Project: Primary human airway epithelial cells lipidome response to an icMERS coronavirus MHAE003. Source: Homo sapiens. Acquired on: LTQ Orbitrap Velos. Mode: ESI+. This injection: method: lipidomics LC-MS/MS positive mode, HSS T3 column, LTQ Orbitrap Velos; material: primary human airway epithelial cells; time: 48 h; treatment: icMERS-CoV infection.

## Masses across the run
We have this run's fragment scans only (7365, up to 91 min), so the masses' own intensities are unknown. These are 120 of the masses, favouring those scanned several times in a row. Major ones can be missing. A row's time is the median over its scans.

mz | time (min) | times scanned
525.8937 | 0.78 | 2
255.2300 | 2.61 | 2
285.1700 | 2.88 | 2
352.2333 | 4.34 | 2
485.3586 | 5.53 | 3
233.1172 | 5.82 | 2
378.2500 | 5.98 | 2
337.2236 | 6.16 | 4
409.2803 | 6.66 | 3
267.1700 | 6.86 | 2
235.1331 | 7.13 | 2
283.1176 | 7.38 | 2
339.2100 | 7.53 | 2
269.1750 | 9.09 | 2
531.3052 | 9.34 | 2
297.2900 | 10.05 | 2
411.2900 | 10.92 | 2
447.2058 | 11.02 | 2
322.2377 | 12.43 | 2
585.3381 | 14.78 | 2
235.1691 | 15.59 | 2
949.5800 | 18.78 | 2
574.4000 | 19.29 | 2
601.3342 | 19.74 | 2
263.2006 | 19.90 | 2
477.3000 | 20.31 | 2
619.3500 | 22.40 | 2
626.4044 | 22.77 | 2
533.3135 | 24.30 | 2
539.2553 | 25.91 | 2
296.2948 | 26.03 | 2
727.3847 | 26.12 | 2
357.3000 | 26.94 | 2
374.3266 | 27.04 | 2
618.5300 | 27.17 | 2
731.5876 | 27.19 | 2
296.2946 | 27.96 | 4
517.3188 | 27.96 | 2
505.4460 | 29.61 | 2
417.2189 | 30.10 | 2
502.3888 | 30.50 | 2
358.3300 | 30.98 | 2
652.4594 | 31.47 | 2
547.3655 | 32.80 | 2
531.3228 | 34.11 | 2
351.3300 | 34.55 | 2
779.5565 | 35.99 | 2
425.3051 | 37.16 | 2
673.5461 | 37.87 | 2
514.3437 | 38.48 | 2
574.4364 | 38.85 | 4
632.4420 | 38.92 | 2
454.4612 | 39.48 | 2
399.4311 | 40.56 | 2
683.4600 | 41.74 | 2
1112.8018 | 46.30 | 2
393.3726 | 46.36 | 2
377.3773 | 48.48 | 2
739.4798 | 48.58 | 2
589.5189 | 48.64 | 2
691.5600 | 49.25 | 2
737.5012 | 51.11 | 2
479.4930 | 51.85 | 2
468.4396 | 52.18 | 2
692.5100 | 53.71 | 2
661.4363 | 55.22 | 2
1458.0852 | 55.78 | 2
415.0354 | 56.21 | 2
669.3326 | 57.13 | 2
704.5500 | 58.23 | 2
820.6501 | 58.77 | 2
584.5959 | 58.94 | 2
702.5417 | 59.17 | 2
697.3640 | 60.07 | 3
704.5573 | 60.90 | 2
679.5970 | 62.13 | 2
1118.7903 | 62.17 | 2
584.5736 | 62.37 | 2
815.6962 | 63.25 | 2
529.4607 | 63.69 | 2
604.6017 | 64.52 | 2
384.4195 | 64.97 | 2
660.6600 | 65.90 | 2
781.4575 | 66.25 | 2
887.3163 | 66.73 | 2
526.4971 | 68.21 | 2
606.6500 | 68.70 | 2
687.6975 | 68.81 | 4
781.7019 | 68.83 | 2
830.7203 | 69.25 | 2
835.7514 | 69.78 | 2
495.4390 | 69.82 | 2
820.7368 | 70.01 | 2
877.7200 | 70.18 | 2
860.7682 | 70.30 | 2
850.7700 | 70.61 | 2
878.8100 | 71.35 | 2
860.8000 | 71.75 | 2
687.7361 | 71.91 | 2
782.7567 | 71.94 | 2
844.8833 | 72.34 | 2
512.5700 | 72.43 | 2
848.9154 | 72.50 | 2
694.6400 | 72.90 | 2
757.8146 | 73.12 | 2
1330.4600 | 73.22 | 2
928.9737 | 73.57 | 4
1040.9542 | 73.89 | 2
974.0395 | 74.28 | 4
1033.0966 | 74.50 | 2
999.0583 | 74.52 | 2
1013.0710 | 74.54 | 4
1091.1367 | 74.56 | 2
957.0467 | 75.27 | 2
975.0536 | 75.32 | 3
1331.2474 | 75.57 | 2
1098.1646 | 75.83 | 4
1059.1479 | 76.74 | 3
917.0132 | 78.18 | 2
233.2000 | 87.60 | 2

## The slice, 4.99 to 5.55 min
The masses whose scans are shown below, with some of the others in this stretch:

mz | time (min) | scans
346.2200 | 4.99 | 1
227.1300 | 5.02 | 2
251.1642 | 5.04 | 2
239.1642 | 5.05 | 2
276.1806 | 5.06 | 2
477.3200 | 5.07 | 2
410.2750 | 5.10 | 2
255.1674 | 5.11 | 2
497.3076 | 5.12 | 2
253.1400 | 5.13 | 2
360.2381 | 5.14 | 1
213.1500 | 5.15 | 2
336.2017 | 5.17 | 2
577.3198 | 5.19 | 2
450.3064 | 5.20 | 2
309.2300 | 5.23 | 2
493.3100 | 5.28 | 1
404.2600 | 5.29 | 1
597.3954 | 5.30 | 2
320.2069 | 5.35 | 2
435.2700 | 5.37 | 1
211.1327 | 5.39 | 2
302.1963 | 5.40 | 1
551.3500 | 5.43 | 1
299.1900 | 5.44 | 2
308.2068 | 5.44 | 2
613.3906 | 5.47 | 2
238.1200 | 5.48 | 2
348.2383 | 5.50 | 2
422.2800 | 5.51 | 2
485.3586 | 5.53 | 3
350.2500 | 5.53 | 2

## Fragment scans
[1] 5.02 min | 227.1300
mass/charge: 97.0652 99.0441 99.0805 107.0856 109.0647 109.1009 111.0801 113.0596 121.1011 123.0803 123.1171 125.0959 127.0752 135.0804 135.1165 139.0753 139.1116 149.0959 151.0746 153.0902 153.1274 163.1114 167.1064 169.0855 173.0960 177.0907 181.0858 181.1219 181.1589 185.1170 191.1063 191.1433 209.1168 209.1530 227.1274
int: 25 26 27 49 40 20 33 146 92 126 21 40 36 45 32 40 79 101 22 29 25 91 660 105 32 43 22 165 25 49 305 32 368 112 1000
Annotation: C12H19O4+; most likely C12H18O4 as [M+H]+. No structure assigned. Estimated probability 0.75.
Fragment ions:
  227.1274 C12H19O4+ precursor
  209.1168 C12H17O3+ (loss of H2O)
  191.1063 C12H15O2+ (loss of 2 H2O)
  185.1170 C10H17O3+ (loss of C2H2O)
  181.1219 C11H17O2+ (loss of CH2O2)
  177.0907 C11H13O2+
  173.0960 C12H13O+ (loss of 3 H2O)
  169.0855 C9H13O3+ (loss of C3H6O)
  167.1064 C10H15O2+ (loss of C2H4O2)
  163.1114 C11H15O+ (loss of CH2O2 + H2O)
  153.0902 C9H13O2+ (loss of C3H6O2)
  149.0959 C10H13O+ (loss of C2H6O3)
  139.1116 C9H15O+ (loss of C3H4O3)
  139.0753 C8H11O2+ (loss of C4H8O2)
  135.1165 C10H15+ (loss of C2H4O4)
  135.0804 C9H11O+ (loss of C3H8O3)
  127.0752 C7H11O2+
  125.0959 C8H13O+
  123.0803 C8H11O+
  121.1011 C9H13+
  113.0596 C6H9O2+
  111.0801 C7H11O+
  109.0647 C7H9O+
  107.0856 C8H11+
  99.0805 C6H11O+

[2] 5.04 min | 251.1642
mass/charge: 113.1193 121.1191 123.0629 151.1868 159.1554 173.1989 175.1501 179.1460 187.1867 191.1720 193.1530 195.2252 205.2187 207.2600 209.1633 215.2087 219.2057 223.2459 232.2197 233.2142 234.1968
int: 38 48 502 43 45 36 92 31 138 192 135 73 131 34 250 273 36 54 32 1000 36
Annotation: Ion formula C15H23O3+; adduct and structure open. A better scan would help confirm this. Some main peaks are unassigned, so the spectrum may be mixed.

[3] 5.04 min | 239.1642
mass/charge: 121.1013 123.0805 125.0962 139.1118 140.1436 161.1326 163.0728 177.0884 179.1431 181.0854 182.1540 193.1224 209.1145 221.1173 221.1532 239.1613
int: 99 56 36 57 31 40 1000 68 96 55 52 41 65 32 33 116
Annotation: Ion formula C14H23O3+; adduct and structure open. Some main peaks are unassigned, so the spectrum may be mixed.

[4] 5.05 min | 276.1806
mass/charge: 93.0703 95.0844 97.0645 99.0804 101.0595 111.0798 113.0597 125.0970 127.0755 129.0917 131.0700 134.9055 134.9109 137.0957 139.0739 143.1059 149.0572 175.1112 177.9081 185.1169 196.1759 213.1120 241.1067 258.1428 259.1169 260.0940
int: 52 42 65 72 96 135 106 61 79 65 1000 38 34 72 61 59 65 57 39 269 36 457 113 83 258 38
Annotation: Tentative composition C13H26NO5+. This ion alone may not settle the call. Estimated probability 0.86.
Fragment ions:
  213.1120 C11H17O4+
  185.1169 C10H17O3+ (loss of C3H9NO2)
  175.1112 C12H15O+
  143.1059 C8H15O2+
  137.0957 C9H13O+
  131.0700 C6H11O3+
  129.0917 C7H13O2+
  127.0755 C7H11O2+
  125.0970 C8H13O+
  113.0597 C6H9O2+
  111.0798 C7H11O+
  101.0595 C5H9O2+
  99.0804 C6H11O+
  97.0645 C6H9O+
  95.0844 C7H11+
  93.0703 C7H9+

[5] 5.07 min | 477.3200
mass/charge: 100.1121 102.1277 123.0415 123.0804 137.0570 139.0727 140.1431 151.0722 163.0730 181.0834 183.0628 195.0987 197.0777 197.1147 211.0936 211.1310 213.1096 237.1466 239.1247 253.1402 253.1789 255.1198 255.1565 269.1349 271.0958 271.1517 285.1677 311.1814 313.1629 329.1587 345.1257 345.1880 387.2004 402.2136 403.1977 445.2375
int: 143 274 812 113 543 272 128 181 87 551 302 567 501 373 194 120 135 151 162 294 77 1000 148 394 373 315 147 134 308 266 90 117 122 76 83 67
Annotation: Tentative composition C28H45O6+. A better scan would help confirm this. Some main peaks are unassigned, so the spectrum may be mixed.

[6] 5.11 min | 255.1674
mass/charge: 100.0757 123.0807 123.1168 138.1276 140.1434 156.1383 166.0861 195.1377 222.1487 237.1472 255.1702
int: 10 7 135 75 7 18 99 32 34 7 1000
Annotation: C13H23N2O3+; most likely C13H22N2O3 as [M+H]+. No structure assigned. Estimated probability 0.73.
Fragment ions:
  255.1702 C13H23N2O3+ precursor
  195.1377 C12H19O2+ (loss of CH4N2O)
  166.0861 C9H12NO2+ (loss of C4H11NO)
  156.1383 C9H18NO+ (loss of C4H5NO2)
  140.1434 C9H18N+
  138.1276 C9H16N+
  123.1168 C9H15+
  123.0807 C8H11O+
  100.0757 C5H10NO+
Candidates for C13H22N2O3 [M+H]+, with the chance of each:
  CC1(C)CC(N2C(=O)CCC2=O)CC(C)(C)N1O: 0.09
  CC1(C)CC(NC(=O)C=CC=O)CC(C)(C)N1O: 0.09
  not listed: 0.82

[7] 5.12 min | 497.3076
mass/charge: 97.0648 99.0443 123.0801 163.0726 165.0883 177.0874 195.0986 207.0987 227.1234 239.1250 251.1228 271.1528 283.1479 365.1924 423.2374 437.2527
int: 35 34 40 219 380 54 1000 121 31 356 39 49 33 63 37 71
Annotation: Formula candidates: C25H46NaO8+, score 0.12.

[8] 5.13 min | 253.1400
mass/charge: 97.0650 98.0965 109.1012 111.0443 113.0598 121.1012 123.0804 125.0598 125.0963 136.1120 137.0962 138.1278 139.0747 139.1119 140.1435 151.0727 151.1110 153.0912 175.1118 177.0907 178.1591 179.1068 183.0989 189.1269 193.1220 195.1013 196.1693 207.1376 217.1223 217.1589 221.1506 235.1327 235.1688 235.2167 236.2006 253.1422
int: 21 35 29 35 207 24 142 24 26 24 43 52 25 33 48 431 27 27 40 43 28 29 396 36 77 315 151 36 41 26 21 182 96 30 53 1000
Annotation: C12H22NaO4+; most likely C12H22O4 as [M+Na]+. No structure assigned. Estimated probability 0.76.
Fragment ions:
  253.1422 C12H22NaO4+ precursor
  193.1220 C12H17O2+
  183.0989 C8H16NaO3+ (loss of C4H6O)
  179.1068 C11H15O2+
  175.1118 C12H15O+
  153.0912 C9H13O2+
  151.1110 C10H15O+
  151.0727 C7H12NaO2+
  139.1119 C9H15O+
  139.0747 C8H11O2+
  137.0962 C9H13O+
  125.0963 C8H13O+
  125.0598 C7H9O2+
  123.0804 C8H11O+
  121.1012 C9H13+
  113.0598 C6H9O2+
  111.0443 C6H7O2+
  109.1012 C8H13+
  97.0650 C6H9O+

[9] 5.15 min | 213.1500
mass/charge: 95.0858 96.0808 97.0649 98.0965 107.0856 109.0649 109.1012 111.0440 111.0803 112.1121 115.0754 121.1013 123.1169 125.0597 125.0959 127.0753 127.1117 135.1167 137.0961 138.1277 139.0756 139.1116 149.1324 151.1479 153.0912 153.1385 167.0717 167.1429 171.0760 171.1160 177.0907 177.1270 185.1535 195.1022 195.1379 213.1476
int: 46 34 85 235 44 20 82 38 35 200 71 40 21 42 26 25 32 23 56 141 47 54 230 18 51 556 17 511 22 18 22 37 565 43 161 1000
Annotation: C12H21O3+; most likely C12H20O3 as [M+H]+. No structure assigned. Estimated probability 0.72.
Fragment ions:
  213.1476 C12H21O3+ precursor
  195.1379 C12H19O2+ (loss of H2O)
  185.1535 C11H21O2+ (loss of CO)
  177.1270 C12H17O+ (loss of 2 H2O)
  167.1429 C11H19O+ (loss of CH2O2)
  153.0912 C9H13O2+ (loss of C3H8O)
  149.1324 C11H17+ (loss of CH2O2 + H2O)
  139.1116 C9H15O+ (loss of C3H6O2)
  139.0756 C8H11O2+ (loss of C4H10O)
  137.0961 C9H13O+ (loss of C3H8O2)
  135.1167 C10H15+ (loss of C2H6O3)
  127.1117 C8H15O+ (loss of C4H6O2)
  127.0753 C7H11O2+ (loss of C5H10O)
  125.0959 C8H13O+ (loss of C4H8O2)
  125.0597 C7H9O2+ (loss of C5H12O)
  121.1013 C9H13+ (loss of C3H8O3)
  115.0754 C6H11O2+ (loss of C6H10O)
  111.0803 C7H11O+
  111.0440 C6H7O2+
  109.1012 C8H13+
  107.0856 C8H11+
  97.0649 C6H9O+
  95.0858 C7H11+

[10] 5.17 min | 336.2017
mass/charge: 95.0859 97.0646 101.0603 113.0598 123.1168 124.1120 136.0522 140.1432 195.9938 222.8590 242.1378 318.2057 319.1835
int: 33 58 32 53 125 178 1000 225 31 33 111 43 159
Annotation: Tentative composition C15H30NO7+. The call may need more than this one scan. Estimated probability 0.66.
Fragment ions:
  242.1378 C12H20NO4+
  136.0522 C8H8O2+•
  123.1168 C9H15+
  113.0598 C6H9O2+
  97.0646 C6H9O+

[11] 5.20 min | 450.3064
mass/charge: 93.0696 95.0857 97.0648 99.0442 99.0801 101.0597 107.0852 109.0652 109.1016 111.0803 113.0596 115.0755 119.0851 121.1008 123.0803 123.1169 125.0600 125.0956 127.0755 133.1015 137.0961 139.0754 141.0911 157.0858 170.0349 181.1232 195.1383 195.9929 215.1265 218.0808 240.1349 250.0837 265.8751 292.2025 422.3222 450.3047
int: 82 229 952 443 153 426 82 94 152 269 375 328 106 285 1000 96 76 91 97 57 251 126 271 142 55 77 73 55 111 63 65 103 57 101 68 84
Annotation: Formula candidates: C22H44NO8+, score 0.51. If right, neutral C22H40O8, [M+NH4]+. If C22H44NO8+: fragment formulas: 218.0808 C12H12NO3+, 215.1265 C11H19O4+, 195.1383 C12H19O2+, 181.1232 C11H17O2+, 157.0858 C8H13O3+, 141.0911 C8H13O2+, 139.0754 C8H11O2+, 137.0961 C9H13O+, 133.1015 C10H13+, 127.0755 C7H11O2+, 125.0956 C8H13O+, 125.0600 C7H9O2+, 123.1169 C9H15+, 123.0803 C8H11O+, 121.1008 C9H13+, 119.0851 C9H11+, 115.0755 C6H11O2+, 113.0596 C6H9O2+, 111.0803 C7H11O+, 109.1016 C8H13+, 109.0652 C7H9O+, 107.0852 C8H11+, 101.0597 C5H9O2+, 99.0801 C6H11O+, 99.0442 C5H7O2+, 97.0648 C6H9O+, 95.0857 C7H11+, 93.0696 C7H9+.

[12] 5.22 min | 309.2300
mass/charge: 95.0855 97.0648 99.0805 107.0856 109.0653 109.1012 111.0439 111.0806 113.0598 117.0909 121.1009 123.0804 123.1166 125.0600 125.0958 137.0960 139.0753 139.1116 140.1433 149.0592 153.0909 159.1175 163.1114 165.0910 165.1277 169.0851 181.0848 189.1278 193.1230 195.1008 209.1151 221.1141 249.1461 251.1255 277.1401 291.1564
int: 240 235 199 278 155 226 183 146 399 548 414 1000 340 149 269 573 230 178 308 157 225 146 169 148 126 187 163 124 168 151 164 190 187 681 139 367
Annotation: By mass alone: 159.1175 C12H15+, 140.1433 C9H18N+, 123.1166 C9H15+, 121.1009 C9H13+, 109.1012 C8H13+, 109.0653 C7H9O+, 107.0856 C8H11+, 95.0855 C7H11+.

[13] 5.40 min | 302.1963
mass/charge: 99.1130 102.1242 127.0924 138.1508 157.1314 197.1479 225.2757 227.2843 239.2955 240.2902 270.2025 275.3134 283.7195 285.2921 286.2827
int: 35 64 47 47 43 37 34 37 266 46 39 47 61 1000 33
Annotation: Tentative composition C15H28NO5+. A better scan would help confirm this. Some main peaks are unassigned, so the spectrum may be mixed.

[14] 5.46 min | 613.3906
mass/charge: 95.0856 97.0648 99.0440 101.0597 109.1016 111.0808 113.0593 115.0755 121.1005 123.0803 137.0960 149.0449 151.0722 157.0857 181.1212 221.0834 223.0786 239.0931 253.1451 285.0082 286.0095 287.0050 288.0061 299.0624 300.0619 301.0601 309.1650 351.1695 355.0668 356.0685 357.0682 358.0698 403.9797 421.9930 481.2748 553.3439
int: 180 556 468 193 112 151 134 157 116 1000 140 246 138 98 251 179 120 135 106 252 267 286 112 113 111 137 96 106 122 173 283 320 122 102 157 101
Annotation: By mass alone: 109.1016 C8H13+, 95.0856 C7H11+.

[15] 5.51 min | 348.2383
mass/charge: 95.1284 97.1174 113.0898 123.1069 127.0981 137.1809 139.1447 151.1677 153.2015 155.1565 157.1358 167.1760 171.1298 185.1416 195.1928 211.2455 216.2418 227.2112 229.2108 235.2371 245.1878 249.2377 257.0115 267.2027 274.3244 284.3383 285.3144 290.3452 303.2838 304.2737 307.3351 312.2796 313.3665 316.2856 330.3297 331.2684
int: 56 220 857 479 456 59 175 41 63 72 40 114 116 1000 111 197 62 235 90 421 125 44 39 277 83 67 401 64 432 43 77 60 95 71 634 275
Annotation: Tentative composition C17H34NO6+. A better scan would help confirm this. Some main peaks are unassigned, so the spectrum may be mixed.

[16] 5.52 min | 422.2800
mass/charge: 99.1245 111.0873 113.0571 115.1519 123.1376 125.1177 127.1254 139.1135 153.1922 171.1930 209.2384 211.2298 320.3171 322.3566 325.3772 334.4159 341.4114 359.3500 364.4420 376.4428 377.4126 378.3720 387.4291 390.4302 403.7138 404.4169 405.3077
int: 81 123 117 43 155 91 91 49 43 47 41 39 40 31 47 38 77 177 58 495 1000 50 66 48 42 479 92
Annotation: Tentative composition C26H36N3O2+. A better scan would help confirm this. Some main peaks are unassigned, so the spectrum may be mixed.

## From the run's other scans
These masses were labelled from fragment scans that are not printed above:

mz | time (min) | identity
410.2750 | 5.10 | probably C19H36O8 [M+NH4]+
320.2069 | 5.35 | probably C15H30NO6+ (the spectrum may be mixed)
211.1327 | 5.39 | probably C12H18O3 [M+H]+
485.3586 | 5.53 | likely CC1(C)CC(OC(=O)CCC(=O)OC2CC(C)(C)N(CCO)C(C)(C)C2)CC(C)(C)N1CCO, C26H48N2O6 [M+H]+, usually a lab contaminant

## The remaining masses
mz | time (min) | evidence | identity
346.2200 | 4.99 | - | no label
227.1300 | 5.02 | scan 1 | probably C12H18O4 [M+H]+
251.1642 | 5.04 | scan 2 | probably C15H23O3+ (the spectrum may be mixed)
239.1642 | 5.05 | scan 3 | probably C14H23O3+ (the spectrum may be mixed)
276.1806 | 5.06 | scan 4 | tentatively C13H26NO5+
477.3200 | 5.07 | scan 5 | tentatively C28H45O6+ (the spectrum may be mixed)
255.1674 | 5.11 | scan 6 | probably C13H22N2O3 [M+H]+
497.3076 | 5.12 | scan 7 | no label
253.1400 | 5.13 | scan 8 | probably C12H22O4 [M+Na]+
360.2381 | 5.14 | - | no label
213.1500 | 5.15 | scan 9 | probably C12H20O3 [M+H]+
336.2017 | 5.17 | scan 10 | tentatively C15H30NO7+
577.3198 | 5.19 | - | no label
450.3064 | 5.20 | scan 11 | no label
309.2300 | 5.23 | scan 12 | no label
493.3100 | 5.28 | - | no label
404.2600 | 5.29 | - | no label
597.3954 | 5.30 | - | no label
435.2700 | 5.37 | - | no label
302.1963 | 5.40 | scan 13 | tentatively C15H28NO5+ (the spectrum may be mixed)
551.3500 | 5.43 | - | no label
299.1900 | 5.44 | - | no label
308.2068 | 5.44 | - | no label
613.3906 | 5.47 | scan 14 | no label
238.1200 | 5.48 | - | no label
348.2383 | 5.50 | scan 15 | tentatively C17H34NO6+ (the spectrum may be mixed)
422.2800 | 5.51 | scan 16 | tentatively C26H36N3O2+ (the spectrum may be mixed)
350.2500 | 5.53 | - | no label